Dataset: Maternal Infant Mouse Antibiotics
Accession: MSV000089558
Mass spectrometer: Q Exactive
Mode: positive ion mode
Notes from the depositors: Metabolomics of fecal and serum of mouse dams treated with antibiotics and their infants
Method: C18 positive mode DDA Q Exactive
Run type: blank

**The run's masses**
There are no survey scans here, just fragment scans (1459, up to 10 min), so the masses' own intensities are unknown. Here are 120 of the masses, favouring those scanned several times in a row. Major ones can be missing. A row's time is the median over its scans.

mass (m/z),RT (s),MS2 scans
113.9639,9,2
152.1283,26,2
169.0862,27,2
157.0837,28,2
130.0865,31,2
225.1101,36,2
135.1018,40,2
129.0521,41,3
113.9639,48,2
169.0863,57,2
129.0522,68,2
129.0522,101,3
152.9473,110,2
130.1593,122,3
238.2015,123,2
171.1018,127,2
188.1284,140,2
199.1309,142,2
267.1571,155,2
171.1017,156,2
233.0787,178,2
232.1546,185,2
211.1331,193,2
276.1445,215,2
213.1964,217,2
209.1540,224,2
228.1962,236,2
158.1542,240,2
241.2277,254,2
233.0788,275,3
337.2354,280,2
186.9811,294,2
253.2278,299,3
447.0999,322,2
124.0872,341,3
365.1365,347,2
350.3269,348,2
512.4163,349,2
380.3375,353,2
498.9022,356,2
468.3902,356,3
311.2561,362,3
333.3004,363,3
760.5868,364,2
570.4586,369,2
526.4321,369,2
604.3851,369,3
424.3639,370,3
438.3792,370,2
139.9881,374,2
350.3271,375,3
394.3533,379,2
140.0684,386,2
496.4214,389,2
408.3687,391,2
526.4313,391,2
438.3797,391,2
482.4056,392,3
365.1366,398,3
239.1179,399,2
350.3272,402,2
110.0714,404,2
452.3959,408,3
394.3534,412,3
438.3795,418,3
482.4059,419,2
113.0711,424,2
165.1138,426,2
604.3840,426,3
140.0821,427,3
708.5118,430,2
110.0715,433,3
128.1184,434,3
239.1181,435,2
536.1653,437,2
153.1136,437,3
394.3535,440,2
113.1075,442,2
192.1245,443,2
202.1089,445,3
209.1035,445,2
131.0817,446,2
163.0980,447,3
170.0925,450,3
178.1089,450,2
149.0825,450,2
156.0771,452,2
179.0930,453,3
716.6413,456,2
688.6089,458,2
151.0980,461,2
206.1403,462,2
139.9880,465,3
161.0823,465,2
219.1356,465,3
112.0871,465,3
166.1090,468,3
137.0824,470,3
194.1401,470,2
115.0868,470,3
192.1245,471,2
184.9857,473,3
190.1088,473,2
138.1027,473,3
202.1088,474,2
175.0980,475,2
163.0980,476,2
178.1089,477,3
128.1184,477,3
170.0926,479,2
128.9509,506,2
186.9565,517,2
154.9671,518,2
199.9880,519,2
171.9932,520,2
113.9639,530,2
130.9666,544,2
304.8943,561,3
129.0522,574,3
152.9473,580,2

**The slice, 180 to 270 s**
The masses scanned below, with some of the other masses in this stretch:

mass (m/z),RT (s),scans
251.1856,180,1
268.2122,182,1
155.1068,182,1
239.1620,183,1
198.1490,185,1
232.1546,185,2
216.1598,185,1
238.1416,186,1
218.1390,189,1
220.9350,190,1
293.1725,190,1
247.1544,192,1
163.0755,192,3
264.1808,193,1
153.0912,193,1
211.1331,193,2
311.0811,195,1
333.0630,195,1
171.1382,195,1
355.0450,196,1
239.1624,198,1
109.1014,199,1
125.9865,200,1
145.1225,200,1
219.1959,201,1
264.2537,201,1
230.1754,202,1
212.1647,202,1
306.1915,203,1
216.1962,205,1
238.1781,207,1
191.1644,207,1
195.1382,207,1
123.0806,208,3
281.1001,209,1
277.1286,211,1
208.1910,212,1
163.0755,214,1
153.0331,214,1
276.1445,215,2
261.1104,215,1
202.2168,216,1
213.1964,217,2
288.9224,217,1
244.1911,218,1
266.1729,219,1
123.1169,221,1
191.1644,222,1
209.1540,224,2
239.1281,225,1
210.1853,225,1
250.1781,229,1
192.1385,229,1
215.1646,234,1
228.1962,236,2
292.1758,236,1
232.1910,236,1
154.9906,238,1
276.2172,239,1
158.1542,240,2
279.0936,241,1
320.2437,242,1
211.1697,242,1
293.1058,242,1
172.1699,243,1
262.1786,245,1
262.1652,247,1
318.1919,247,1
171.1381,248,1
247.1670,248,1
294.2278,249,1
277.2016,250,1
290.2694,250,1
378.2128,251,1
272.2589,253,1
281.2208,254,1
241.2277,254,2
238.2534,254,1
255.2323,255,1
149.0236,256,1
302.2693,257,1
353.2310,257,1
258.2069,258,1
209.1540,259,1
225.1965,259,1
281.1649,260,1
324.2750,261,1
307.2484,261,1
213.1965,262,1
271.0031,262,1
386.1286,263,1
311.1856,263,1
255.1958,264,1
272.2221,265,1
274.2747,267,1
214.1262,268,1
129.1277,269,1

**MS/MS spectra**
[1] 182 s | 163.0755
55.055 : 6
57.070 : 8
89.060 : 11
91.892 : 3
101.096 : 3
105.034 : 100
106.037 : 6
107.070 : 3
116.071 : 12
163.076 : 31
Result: The ion is C10H11O2+. Estimated probability 1.00.
Structure candidates for C10H10O2 [M+H]+, most likely first:
  Benzoylacetone, CC(=O)CC(=O)c1ccccc1 (0.48)
  Allyl benzoate, C=CCOC(=O)c1ccccc1 (0.10)
  none of these (0.42)
Peaks:
  55.055 C4H7+
  105.034 C7H5O+ (C3H6O lost)
  163.076 C10H11O2+ precursor

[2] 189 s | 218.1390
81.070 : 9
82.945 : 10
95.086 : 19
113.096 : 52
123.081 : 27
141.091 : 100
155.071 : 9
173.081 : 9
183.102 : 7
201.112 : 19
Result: The ion is C10H20NO4+. Estimated probability 1.00.
Peaks:
  81.070 C6H9+
  95.086 C7H11+
  113.096 C7H13O+
  123.081 C8H11O+
  141.091 C8H13O2+ (C2H7NO2 lost)
  155.071 C8H11O3+
  173.081 C8H13O4+ (C2H7N lost)
  183.102 C10H15O3+ (H2O + NH3 lost)
  201.112 C10H17O4+ (NH3 lost)

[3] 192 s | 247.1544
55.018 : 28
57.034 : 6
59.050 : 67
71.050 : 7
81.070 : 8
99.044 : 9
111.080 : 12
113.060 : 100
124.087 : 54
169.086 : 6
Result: Likely formula C12H22O5 ([M+H]+, ion C12H23O5+). Estimated probability 0.95.
Peaks:
  55.018 C3H3O+
  57.034 C3H5O+
  59.050 C3H7O+
  71.050 C4H7O+
  81.070 C6H9+
  99.044 C5H7O2+
  111.080 C7H11O+
  113.060 C6H9O2+
  169.086 C9H13O3+

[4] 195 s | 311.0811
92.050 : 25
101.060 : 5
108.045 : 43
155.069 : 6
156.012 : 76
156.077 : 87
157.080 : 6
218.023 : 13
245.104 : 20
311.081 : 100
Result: [M+H]+ of Sulfadimethoxine (C12H14N4O4S); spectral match. COc1cc(NS(=O)(=O)c2ccc(N)cc2)nc(OC)n1 Could also be Sulfadoxine (COc1ncnc(NS(=O)(=O)c2ccc(N)cc2)c1OC). Belongs to Benzenoids > Benzene and substituted derivatives.
Peaks:
  92.050 C6H6N+
  108.045 C6H6NO+
  156.012 C6H6NO2S+
  156.077 C6H10N3O2+
  218.023 C6H8N3O4S+ (C6H7N lost)
  245.104 C12H13N4O2+ (H2O2S lost)
  311.081 C12H15N4O4S+ precursor

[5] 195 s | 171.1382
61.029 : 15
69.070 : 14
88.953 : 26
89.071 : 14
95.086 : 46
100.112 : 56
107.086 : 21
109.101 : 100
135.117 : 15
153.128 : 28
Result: Likely formula C10H18O2 ([M+H]+, ion C10H19O2+). Estimated probability 0.98.
Peaks:
  61.029 C2H5O2+
  69.070 C5H9+
  95.086 C7H11+ (C3H8O2 lost)
  107.086 C8H11+
  109.101 C8H13+ (C2H6O2 lost)
  135.117 C10H15+ (2 H2O lost)
  153.128 C10H17O+ (H2O lost)

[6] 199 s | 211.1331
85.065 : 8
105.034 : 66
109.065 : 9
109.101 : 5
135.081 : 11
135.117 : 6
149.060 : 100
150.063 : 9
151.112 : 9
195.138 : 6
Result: The ion is C12H19O3+. Estimated probability 1.00.
Peaks:
  85.065 C5H9O+
  105.034 C7H5O+
  109.065 C7H9O+
  109.101 C8H13+
  135.081 C9H11O+ (C3H8O2 lost)
  135.117 C10H15+ (C2H4O3 lost)
  149.060 C9H9O2+
  151.112 C10H15O+ (C2H4O2 lost)

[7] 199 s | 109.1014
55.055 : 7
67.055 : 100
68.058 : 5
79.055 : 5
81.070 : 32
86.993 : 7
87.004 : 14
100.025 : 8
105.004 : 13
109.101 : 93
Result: The ion is C8H13+. Estimated probability 1.00.
Peaks:
  55.055 C4H7+ (C4H6 lost)
  67.055 C5H7+ (C3H6 lost)
  79.055 C6H7+ (C2H6 lost)
  81.070 C6H9+ (C2H4 lost)
  109.101 C8H13+ precursor

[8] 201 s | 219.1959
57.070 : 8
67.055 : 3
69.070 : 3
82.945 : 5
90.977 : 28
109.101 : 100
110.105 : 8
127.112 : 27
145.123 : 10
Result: Likely formula C12H26O3 ([M+H]+, ion C12H27O3+). Estimated probability 0.98.
Peaks:
  57.070 C4H9+
  109.101 C8H13+
  145.123 C8H17O2+ (C4H10O lost)

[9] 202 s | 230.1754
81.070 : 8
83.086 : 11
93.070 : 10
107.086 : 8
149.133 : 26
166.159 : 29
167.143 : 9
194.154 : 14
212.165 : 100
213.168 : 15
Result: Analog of Dodecanedioic acid (O=C(O)CCCCCCCCCCC(=O)O); mass difference -0.9840, +HN -O. So [M+H]+ of C12H23NO3. The link is tentative.
Peaks:
  81.070 C6H9+
  83.086 C6H11+
  93.070 C7H9+
  107.086 C8H11+
  149.133 C11H17+
  166.159 C11H20N+ (CH2O2 + H2O lost)
  167.143 C11H19O+ (CH5NO2 lost)
  194.154 C12H20NO+ (2 H2O lost)
  212.165 C12H22NO2+ (H2O lost)

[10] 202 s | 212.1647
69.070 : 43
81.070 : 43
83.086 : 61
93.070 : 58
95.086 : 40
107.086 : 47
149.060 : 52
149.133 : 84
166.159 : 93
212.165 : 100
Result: Appears at about the same time as scan 9, and the two masses fit one molecule, C12H23NO3, as [M+H]+ there and [M+H-H2O]+ here. That would make the ion C12H22NO2+.
Peaks:
  69.070 C5H9+
  81.070 C6H9+
  83.086 C6H11+
  93.070 C7H9+
  95.086 C7H11+
  107.086 C8H11+
  149.133 C11H17+ (CH5NO2 lost)
  166.159 C11H20N+ (CH2O2 lost)
  212.165 C12H22NO2+ precursor

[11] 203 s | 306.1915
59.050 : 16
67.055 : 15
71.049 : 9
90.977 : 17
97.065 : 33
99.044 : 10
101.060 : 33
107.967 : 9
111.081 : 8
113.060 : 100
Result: Likely formula C14H24O6 ([M+NH4]+, ion C14H28NO6+). Estimated probability 0.94.
Peaks:
  59.050 C3H7O+
  67.055 C5H7+
  71.049 C4H7O+
  97.065 C6H9O+
  99.044 C5H7O2+
  101.060 C5H9O2+
  111.081 C7H11O+
  113.060 C6H9O2+

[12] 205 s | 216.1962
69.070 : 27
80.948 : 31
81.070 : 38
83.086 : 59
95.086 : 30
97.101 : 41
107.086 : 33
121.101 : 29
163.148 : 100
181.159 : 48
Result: The ion is C12H26NO2+. Estimated probability 1.00.
Peaks:
  69.070 C5H9+
  81.070 C6H9+
  83.086 C6H11+
  95.086 C7H11+
  97.101 C7H13+
  107.086 C8H11+
  121.101 C9H13+
  163.148 C12H19+ (2 H2O + NH3 lost)
  181.159 C12H21O+ (H2O + NH3 lost)

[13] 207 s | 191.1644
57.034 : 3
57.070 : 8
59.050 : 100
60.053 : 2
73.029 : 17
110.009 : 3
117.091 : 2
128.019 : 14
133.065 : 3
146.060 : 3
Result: Likely formula C10H22O3 ([M+H]+, ion C10H23O3+). Estimated probability 0.96. Likely class: Organooxygen compounds.
Structure candidates for C10H22O3 [M+H]+, most likely first:
  1-(1-butoxypropan-2-yloxy)propan-2-ol, CCCCOCC(C)OCC(C)O (0.22)
  2-(2-butoxypropoxy)propan-1-ol, CCCCOC(C)COC(C)CO (0.06)
  3-(3-butoxypropoxy)propan-1-ol, CCCCOCCCOCCCO (in silico) (0.04)
  none of these (0.68)
Peaks:
  57.070 C4H9+
  59.050 C3H7O+
  73.029 C3H5O2+

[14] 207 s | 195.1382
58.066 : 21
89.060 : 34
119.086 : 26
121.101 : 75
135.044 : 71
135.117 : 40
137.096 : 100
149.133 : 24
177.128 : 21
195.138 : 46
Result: The ion is C12H19O2+. Estimated probability 1.00.
Peaks:
  119.086 C9H11+ (C3H8O2 lost)
  121.101 C9H13+ (C3H6O2 lost)
  135.117 C10H15+ (C2H4O2 lost)
  137.096 C9H13O+ (C3H6O lost)
  149.133 C11H17+ (CH2O2 lost)
  177.128 C12H17O+ (H2O lost)
  195.138 C12H19O2+ precursor

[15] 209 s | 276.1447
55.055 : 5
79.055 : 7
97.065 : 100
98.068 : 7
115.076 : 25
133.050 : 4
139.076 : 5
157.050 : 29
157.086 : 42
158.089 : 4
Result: Likely formula C12H18O6 ([M+NH4]+, ion C12H22NO6+). Estimated probability 0.73.
Peaks:
  55.055 C4H7+
  79.055 C6H7+
  97.065 C6H9O+
  115.076 C6H11O2+
  133.050 C5H9O4+
  139.076 C8H11O2+
  157.050 C7H9O4+
  157.086 C8H13O3+

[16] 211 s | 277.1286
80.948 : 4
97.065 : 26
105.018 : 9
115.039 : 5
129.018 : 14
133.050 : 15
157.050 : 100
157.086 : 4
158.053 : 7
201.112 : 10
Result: [M+H]+ of C12H20O7: Triethyl citrate, CCOC(=O)CC(O)(CC(=O)OCC)C(=O)OCC. Estimated probability 0.90. Likely class: Carboxylic acids and derivatives.
Structure candidates for C12H20O7 [M+H]+, most likely first:
  Triethyl citrate, CCOC(=O)CC(O)(CC(=O)OCC)C(=O)OCC (0.90)
  none of these (0.10)
Peaks:
  97.065 C6H9O+
  105.018 C3H5O4+
  115.039 C5H7O3+
  129.018 C5H5O4+
  133.050 C5H9O4+
  157.050 C7H9O4+
  157.086 C8H13O3+
  201.112 C10H17O4+ (C2H4O3 lost)

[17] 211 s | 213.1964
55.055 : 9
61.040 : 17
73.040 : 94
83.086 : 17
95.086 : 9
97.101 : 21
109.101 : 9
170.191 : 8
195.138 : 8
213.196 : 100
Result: Likely formula C12H24N2O ([M+H]+, ion C12H25N2O+). Estimated probability 0.83.
Peaks:
  55.055 C4H7+
  73.040 C2H5N2O+
  83.086 C6H11+
  95.086 C7H11+
  97.101 C7H13+
  109.101 C8H13+
  170.191 C11H24N+ (HNCO lost)
  213.196 C12H25N2O+ precursor

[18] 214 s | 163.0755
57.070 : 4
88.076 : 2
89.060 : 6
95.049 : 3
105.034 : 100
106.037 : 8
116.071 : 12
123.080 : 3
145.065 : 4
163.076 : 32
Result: The ion is C10H11O2+. Estimated probability 1.00.
Peaks:
  105.034 C7H5O+ (C3H6O lost)
  163.076 C10H11O2+ precursor

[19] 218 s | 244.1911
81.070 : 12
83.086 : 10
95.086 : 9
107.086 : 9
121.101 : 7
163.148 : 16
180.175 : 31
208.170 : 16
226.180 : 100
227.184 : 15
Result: Likely formula C13H25NO3 ([M+H]+, ion C13H26NO3+). Estimated probability 0.98. Likely class: Fatty Acyls.
Structure candidates for C13H25NO3 [M+H]+, most likely first:
  13-amino-13-oxotridecanoic acid, NC(=O)CCCCCCCCCCCC(=O)O (in silico) (0.21)
  none of these (0.79)
Peaks:
  81.070 C6H9+
  83.086 C6H11+
  95.086 C7H11+
  107.086 C8H11+
  121.101 C9H13+
  163.148 C12H19+
  180.175 C12H22N+ (CH2O2 + H2O lost)
  208.170 C13H22NO+ (2 H2O lost)
  226.180 C13H24NO2+ (H2O lost)

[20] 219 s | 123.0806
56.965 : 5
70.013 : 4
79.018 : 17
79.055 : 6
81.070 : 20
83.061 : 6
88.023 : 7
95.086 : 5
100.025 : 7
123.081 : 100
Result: Likely formula C8H10O ([M+H]+, ion C8H11O+). Estimated probability 0.93.
Peaks:
  79.018 C5H3O+ (C3H8 lost)
  79.055 C6H7+ (C2H4O lost)
  81.070 C6H9+ (C2H2O lost)
  95.086 C7H11+ (CO lost)
  123.081 C8H11O+ precursor

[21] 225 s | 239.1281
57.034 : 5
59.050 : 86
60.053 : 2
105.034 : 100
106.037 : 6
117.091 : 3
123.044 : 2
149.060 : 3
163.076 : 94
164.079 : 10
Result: Likely formula C13H18O4 ([M+H]+, ion C13H19O4+). Estimated probability 0.98.
Structure candidates for C13H18O4 [M+H]+, most likely first:
  2-[2-(2-methoxyethoxy)ethoxy]-1-phenylethanone, COCCOCCOCC(=O)c1ccccc1 (0.14)
  1-(2-hydroxypropoxy)propan-2-yl benzoate, CC(O)COCC(C)OC(=O)c1ccccc1 (0.09)
  none of these (0.77)
Peaks:
  57.034 C3H5O+
  59.050 C3H7O+
  105.034 C7H5O+
  163.076 C10H11O2+ (C3H8O2 lost)

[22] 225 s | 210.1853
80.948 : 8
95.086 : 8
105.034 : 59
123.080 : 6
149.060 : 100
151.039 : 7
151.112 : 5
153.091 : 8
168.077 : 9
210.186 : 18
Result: The ion is C13H24NO+. Another ion of the same compound would help confirm this. Much of the strong signal is not assigned to this ion.

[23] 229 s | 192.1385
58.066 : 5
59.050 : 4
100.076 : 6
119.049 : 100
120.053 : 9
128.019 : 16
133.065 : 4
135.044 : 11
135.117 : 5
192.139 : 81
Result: The ion is C12H18NO+. Estimated probability 1.00. Likely class: Benzene and substituted derivatives.
Peaks:
  58.066 C3H8N+
  100.076 C5H10NO+ (C7H8 lost)
  119.049 C8H7O+ (C4H11N lost)
  133.065 C9H9O+ (C3H9N lost)
  135.117 C10H15+ (C2H3NO lost)
  192.139 C12H18NO+ precursor

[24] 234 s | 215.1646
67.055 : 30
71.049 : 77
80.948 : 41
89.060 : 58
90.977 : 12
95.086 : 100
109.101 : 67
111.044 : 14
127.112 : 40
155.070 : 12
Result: Likely formula C12H22O3 ([M+H]+, ion C12H23O3+). Estimated probability 0.95.
Peaks:
  67.055 C5H7+
  71.049 C4H7O+
  95.086 C7H11+
  109.101 C8H13+
  111.044 C6H7O2+
  127.112 C8H15O+ (C4H8O2 lost)

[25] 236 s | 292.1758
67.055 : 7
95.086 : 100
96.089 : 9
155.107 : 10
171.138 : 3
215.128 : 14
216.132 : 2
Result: The ion is C13H26NO6+. Estimated probability 1.00. Likely class: Carboxylic acids and derivatives.
Peaks:
  67.055 C5H7+
  95.086 C7H11+
  155.107 C9H15O2+
  215.128 C11H19O4+ (C2H7NO2 lost)

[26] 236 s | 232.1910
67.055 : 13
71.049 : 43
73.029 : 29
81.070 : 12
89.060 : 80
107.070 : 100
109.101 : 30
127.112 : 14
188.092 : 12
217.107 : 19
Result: Appears at about the same time as scan 24, and together they fit one molecule, C12H22O3, as [M+H]+ there and [M+NH4]+ here. The ion is then C12H26NO3+.
Peaks:
  67.055 C5H7+
  71.049 C4H7O+
  73.029 C3H5O2+
  81.070 C6H9+
  107.070 C4H11O3+
  109.101 C8H13+
  127.112 C8H15O+

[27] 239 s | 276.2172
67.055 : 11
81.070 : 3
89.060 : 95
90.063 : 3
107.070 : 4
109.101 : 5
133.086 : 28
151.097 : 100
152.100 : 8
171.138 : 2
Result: Ion formula probably C14H30NO4+. Estimated probability 0.83.
Peaks:
  67.055 C5H7+
  109.101 C8H13+
  151.097 C6H15O4+

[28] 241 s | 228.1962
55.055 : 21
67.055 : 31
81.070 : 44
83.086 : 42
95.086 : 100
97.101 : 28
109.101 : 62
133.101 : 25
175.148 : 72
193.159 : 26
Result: The ion is C13H26NO2+. Estimated probability 1.00. Likely class: Fatty Acyls.
Peaks:
  55.055 C4H7+
  67.055 C5H7+
  81.070 C6H9+
  83.086 C6H11+
  95.086 C7H11+
  97.101 C7H13+
  109.101 C8H13+
  133.101 C10H13+
  175.148 C13H19+ (2 H2O + NH3 lost)
  193.159 C13H21O+ (H2O + NH3 lost)

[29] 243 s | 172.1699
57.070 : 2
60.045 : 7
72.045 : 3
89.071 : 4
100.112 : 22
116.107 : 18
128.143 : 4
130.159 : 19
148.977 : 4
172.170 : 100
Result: Likely formula C10H21NO ([M+H]+, ion C10H22NO+). Estimated probability 0.91.
Structure candidates for C10H21NO [M+H]+, most likely first:
  N,N-Dibutylacetamide, CCCCN(CCCC)C(C)=O (0.18)
  none of these (0.82)
Peaks:
  57.070 C4H9+
  60.045 C2H6NO+
  72.045 C3H6NO+
  100.112 C6H14N+ (C4H8O lost)
  116.107 C6H14NO+ (C4H8 lost)
  128.143 C8H18N+ (C2H4O lost)
  130.159 C8H20N+ (C2H2O lost)
  172.170 C10H22NO+ precursor

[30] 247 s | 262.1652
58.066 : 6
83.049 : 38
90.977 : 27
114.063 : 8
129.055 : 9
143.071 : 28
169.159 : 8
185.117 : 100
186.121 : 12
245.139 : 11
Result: Ion formula probably C12H24NO5+. Estimated probability 0.51.
Peaks:
  58.066 C3H8N+
  83.049 C5H7O+
  129.055 C6H9O3+
  143.071 C7H11O3+
  169.159 C11H21O+ (CH3NO4 lost)
  185.117 C10H17O3+ (C2H7NO2 lost)
  245.139 C12H21O5+ (NH3 lost)

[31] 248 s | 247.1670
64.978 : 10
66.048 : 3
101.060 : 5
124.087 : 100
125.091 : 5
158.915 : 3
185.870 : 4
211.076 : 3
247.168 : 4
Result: The ion is C12H19N6+. Estimated probability 0.92.
Peaks:
  124.087 C6H10N3+
  247.168 C12H19N6+ precursor

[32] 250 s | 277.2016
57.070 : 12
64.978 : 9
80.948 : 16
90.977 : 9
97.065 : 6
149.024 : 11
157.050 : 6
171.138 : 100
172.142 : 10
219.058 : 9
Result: Likely formula C14H28O5 ([M+H]+, ion C14H29O5+). Estimated probability 0.96. Likely class: Fatty Acyls.
Structure candidates for C14H28O5 [M+H]+, most likely first:
  2-[2-(2-hydroxyethoxy)ethoxy]ethyl octanoate, CCCCCCCC(=O)OCCOCCOCCO (0.58)
  none of these (0.42)
Peaks:
  57.070 C4H9+
  97.065 C6H9O+
  171.138 C10H19O2+

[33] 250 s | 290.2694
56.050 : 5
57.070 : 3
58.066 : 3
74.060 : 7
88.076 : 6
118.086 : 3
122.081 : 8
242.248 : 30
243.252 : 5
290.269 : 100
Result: The ion is C16H36NO3+. Estimated probability 0.99. Likely class: Organonitrogen compounds.
Peaks:
  56.050 C3H6N+
  57.070 C4H9+
  58.066 C3H8N+
  74.060 C3H8NO+
  88.076 C4H10NO+
  118.086 C5H12NO2+
  122.081 C4H12NO3+
  242.248 C15H32NO+ (CH4O2 lost)
  290.269 C16H36NO3+ precursor

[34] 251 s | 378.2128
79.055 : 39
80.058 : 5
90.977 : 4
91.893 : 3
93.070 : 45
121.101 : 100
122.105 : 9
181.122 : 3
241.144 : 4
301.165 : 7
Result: Likely formula C17H28O8 ([M+NH4]+, ion C17H32NO8+). Estimated probability 0.97. Likely class: Carboxylic acids and derivatives.
Structure candidates for C17H28O8 [M+NH4]+, most likely first:
  4,6,8-triacetyloxynonan-2-yl acetate, CC(=O)OC(C)CC(CC(CC(C)OC(C)=O)OC(C)=O)OC(C)=O (0.21)
  [5-acetyloxy-3,3-bis(2-acetyloxyethyl)pentyl] acetate, CC(=O)OCCC(CCOC(C)=O)(CCOC(C)=O)CCOC(C)=O (0.14)
  [(2R,3R,4R,5S)-3,4,5-triacetyloxynonan-2-yl] acetate, CCCCC(OC(C)=O)C(OC(C)=O)C(OC(C)=O)C(C)OC(C)=O (0.06)
  none of these (0.59)
Peaks:
  79.055 C6H7+
  93.070 C7H9+
  121.101 C9H13+
  301.165 C15H25O6+ (C2H7NO2 lost)

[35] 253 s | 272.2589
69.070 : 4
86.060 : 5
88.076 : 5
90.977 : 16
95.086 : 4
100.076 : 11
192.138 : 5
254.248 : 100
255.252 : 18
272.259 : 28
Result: Likely formula C16H33NO2 ([M+H]+, ion C16H34NO2+). Estimated probability 0.77.
Structure candidates for C16H33NO2 [M+H]+, most likely first:
  CCCCCCCCCCCCN1CCOC(O)C1 (in silico) (0.11)
  none of these (0.89)
Peaks:
  86.060 C4H8NO+
  88.076 C4H10NO+
  100.076 C5H10NO+
  254.248 C16H32NO+ (H2O lost)
  272.259 C16H34NO2+ precursor

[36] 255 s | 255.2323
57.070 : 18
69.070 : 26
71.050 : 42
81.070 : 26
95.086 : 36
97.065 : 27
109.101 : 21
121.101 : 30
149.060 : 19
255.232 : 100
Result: The ion is C16H31O2+. Estimated probability 1.00.
Peaks:
  57.070 C4H9+
  69.070 C5H9+
  71.050 C4H7O+
  81.070 C6H9+
  95.086 C7H11+
  97.065 C6H9O+
  109.101 C8H13+
  121.101 C9H13+
  255.232 C16H31O2+ precursor

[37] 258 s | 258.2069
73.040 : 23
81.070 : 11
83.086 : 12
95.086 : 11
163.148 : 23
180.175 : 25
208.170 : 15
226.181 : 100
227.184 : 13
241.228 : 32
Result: Likely formula C14H27NO3 ([M+H]+, ion C14H28NO3+). Estimated probability 0.92.
Peaks:
  81.070 C6H9+
  83.086 C6H11+
  95.086 C7H11+
  163.148 C12H19+
  180.175 C12H22N+ (C2H6O3 lost)
  208.170 C13H22NO+
  226.181 C13H24NO2+ (CH4O lost)

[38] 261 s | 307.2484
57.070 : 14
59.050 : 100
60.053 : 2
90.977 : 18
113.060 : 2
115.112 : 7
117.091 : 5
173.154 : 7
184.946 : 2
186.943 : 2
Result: Likely formula C16H34O5 ([M+H]+, ion C16H35O5+). Estimated probability 0.98. Likely class: Organooxygen compounds.
Peaks:
  57.070 C4H9+
  59.050 C3H7O+
  115.112 C7H15O+
  117.091 C6H13O2+
  173.154 C10H21O2+

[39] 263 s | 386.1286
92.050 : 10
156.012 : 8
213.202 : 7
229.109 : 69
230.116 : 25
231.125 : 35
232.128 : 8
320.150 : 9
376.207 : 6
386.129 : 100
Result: Likely formula C18H19N5O3S ([M+H]+, ion C18H20N5O3S+). Estimated probability 0.96. Likely class: Benzene and substituted derivatives.
Structure candidates for C18H19N5O3S [M+H]+, most likely first:
  Nc1ccc(S(=O)(=O)Nc2nc3ccccc3nc2N2CCOCC2)cc1 (0.11)
  none of these (0.89)
Peaks:
  92.050 C6H6N+
  156.012 C6H6NO2S+
  229.109 C12H13N4O+
  230.116 C12H14N4O+•
  231.125 C12H15N4O+
  386.129 C18H20N5O3S+ precursor

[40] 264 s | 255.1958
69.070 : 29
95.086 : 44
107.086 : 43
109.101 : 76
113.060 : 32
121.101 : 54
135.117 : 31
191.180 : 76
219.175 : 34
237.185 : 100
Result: The ion is C15H27O3+. Estimated probability 1.00.
Peaks:
  69.070 C5H9+
  95.086 C7H11+
  107.086 C8H11+
  109.101 C8H13+
  113.060 C6H9O2+
  121.101 C9H13+
  135.117 C10H15+
  191.180 C14H23+ (CH2O2 + H2O lost)
  219.175 C15H23O+ (2 H2O lost)
  237.185 C15H25O2+ (H2O lost)

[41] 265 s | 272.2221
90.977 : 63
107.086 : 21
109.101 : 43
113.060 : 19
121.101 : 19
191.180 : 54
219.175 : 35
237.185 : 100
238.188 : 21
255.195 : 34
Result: Likely formula C15H26O3 ([M+NH4]+, ion C15H30NO3+). Estimated probability 0.97.
Peaks:
  107.086 C8H11+
  109.101 C8H13+
  113.060 C6H9O2+
  121.101 C9H13+
  191.180 C14H23+
  219.175 C15H23O+ (2 H2O + NH3 lost)
  237.185 C15H25O2+ (H2O + NH3 lost)
  255.195 C15H27O3+ (NH3 lost)

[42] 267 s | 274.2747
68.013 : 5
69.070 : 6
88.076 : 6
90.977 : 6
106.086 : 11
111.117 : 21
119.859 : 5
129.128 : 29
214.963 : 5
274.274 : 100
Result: The ion is C16H36NO2+. Estimated probability 0.99.
Peaks:
  69.070 C5H9+
  111.117 C8H15+
  129.128 C8H17O+
  274.274 C16H36NO2+ precursor

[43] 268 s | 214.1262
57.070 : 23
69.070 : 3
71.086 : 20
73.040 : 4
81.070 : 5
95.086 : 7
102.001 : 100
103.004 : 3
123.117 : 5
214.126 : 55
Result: The ion is C11H20NOS+. Estimated probability 1.00.
Peaks:
  57.070 C4H9+
  71.086 C5H11+
  81.070 C6H9+
  95.086 C7H11+
  102.001 C3H4NOS+
  123.117 C9H15+ (C2H5NOS lost)
  214.126 C11H20NOS+ precursor

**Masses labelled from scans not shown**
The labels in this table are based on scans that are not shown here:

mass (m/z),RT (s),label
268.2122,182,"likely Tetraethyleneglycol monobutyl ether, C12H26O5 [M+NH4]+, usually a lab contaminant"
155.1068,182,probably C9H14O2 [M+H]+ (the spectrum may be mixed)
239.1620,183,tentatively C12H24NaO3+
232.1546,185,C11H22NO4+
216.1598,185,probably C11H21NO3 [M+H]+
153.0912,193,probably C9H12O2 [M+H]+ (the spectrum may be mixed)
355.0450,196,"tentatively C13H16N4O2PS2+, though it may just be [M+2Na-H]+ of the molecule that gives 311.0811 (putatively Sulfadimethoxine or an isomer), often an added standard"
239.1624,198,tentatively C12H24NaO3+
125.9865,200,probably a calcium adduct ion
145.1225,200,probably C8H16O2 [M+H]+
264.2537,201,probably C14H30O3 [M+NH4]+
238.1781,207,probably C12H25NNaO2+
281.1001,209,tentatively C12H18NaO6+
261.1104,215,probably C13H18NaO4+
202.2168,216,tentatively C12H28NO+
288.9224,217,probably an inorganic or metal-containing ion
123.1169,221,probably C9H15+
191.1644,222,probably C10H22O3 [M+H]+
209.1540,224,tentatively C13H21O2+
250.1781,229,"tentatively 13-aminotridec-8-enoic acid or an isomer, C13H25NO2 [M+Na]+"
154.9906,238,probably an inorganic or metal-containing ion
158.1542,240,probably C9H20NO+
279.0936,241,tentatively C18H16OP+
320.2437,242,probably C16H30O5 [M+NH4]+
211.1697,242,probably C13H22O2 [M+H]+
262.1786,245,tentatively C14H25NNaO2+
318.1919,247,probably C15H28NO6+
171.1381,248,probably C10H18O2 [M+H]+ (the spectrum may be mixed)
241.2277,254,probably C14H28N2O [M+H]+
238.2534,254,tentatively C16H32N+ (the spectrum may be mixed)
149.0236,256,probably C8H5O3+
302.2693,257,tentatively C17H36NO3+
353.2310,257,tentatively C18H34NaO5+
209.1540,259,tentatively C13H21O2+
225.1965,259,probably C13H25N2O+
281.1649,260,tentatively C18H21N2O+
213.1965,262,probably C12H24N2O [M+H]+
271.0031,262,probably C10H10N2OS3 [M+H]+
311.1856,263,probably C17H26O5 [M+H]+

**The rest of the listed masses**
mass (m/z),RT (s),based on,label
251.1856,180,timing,"probably [M+H]+ of the molecule that gives 268.2122 (likely Tetraethyleneglycol monobutyl ether), usually a lab contaminant"
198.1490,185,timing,probably [M+H-H2O]+ of the molecule that gives 216.1598 (C11H21NO3)
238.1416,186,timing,probably [M+Na]+ of the molecule that gives 216.1598 (C11H21NO3)
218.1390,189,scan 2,C10H20NO4+
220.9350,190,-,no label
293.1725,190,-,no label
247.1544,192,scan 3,probably C12H22O5 [M+H]+
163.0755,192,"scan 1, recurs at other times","C10H11O2+ (perhaps background, or a peak's tail)"
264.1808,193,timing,probably [M+NH4]+ of the molecule that gives 247.1544 (C12H22O5)
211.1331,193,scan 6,C12H19O3+
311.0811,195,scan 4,"putatively Sulfadimethoxine or an isomer, C12H14N4O4S [M+H]+, often an added standard"
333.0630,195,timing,"probably [M+Na]+ of the molecule that gives 311.0811 (putatively Sulfadimethoxine or an isomer), often an added standard"
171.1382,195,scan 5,probably C10H18O2 [M+H]+
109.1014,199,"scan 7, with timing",probably [M+H-2H2O]+ of the molecule that gives 145.1225 (C8H16O2)
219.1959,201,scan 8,probably C12H26O3 [M+H]+
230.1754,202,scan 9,probably C12H23NO3 [M+H]+
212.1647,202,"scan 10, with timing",probably [M+H-H2O]+ of the molecule that gives 230.1754 (C12H23NO3)
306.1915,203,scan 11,probably C14H24O6 [M+NH4]+
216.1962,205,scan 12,C12H26NO2+
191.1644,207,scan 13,probably C10H22O3 [M+H]+
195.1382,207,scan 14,C12H19O2+
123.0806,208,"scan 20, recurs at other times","probably C8H10O [M+H]+ (perhaps background, or a peak's tail)"
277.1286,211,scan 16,"Triethyl citrate, C12H20O7 [M+H]+, usually a lab contaminant"
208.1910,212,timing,probably [M+NH4]+ of the molecule that gives 191.1644 (C10H22O3)
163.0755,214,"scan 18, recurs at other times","C10H11O2+ (perhaps background, or a peak's tail)"
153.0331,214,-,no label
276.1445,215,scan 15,probably C12H18O6 [M+NH4]+
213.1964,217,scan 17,probably C12H24N2O [M+H]+
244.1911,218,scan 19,probably C13H25NO3 [M+H]+
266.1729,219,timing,probably [M+Na]+ of the molecule that gives 244.1911 (C13H25NO3)
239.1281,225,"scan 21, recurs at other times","probably C13H18O4 [M+H]+ (perhaps background, or a peak's tail)"
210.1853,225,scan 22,probably C13H24NO+ (the spectrum may be mixed)
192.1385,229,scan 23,C12H18NO+
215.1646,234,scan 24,probably C12H22O3 [M+H]+
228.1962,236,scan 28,C13H26NO2+
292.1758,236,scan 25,C13H26NO6+
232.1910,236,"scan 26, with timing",probably [M+NH4]+ of the molecule that gives 215.1646 (C12H22O3)
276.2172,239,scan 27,tentatively C14H30NO4+
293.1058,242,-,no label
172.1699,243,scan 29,probably C10H21NO [M+H]+
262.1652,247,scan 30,tentatively C12H24NO5+
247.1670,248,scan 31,C12H19N6+
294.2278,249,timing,probably [M+NH4]+ of the molecule that gives 277.2016 (C14H28O5)
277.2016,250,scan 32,probably C14H28O5 [M+H]+
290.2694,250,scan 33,C16H36NO3+
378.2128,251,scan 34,probably C17H28O8 [M+NH4]+
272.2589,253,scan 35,probably C16H33NO2 [M+H]+
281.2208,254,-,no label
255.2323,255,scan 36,C16H31O2+
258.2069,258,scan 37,probably C14H27NO3 [M+H]+
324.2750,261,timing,probably [M+NH4]+ of the molecule that gives 307.2484 (C16H34O5)
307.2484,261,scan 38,probably C16H34O5 [M+H]+
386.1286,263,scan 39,probably C18H19N5O3S [M+H]+
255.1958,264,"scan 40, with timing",probably [M+H]+ of the molecule that gives 272.2221 (C15H26O3)
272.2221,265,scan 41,probably C15H26O3 [M+NH4]+
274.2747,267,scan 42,C16H36NO2+
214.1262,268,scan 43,C11H20NOS+
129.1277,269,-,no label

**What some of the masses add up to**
- At 182 s, 2 masses probably come from one molecule, likely Tetraethyleneglycol monobutyl ether (C12H26O5), usually a lab contaminant: 268.2122 [M+NH4]+ and 251.1856 [M+H]+.
- At 185 s, 3 masses probably come from one molecule, C11H21NO3: 216.1598 [M+H]+, 238.1416 [M+Na]+ and 198.1490 [M+H-H2O]+.
- At 192 s, 2 masses probably come from one molecule, C12H22O5: 247.1544 [M+H]+ and 264.1808 [M+NH4]+.
- At 195 s, 2 masses probably come from one molecule, putatively Sulfadimethoxine or an isomer (C12H14N4O4S), often an added standard: 311.0811 [M+H]+ and 333.0630 [M+Na]+.
- At 200 s, 2 masses probably come from one molecule, C8H16O2: 145.1225 [M+H]+ and 109.1014 [M+H-2H2O]+.
- At 202 s, 2 masses probably come from one molecule, C12H23NO3: 230.1754 [M+H]+ and 212.1647 [M+H-H2O]+.
- At 207 s, 2 masses probably come from one molecule, C10H22O3: 191.1644 [M+H]+ and 208.1910 [M+NH4]+.
- At 218 s, 2 masses probably come from one molecule, C13H25NO3: 244.1911 [M+H]+ and 266.1729 [M+Na]+.
- At 234 s, 2 masses probably come from one molecule, C12H22O3: 215.1646 [M+H]+ and 232.1910 [M+NH4]+.
- At 250 s, 2 masses probably come from one molecule, C14H28O5: 277.2016 [M+H]+ and 294.2278 [M+NH4]+.
- At 261 s, 2 masses probably come from one molecule, C16H34O5: 307.2484 [M+H]+ and 324.2750 [M+NH4]+.
- At 265 s, 2 masses probably come from one molecule, C15H26O3: 272.2221 [M+NH4]+ and 255.1958 [M+H]+.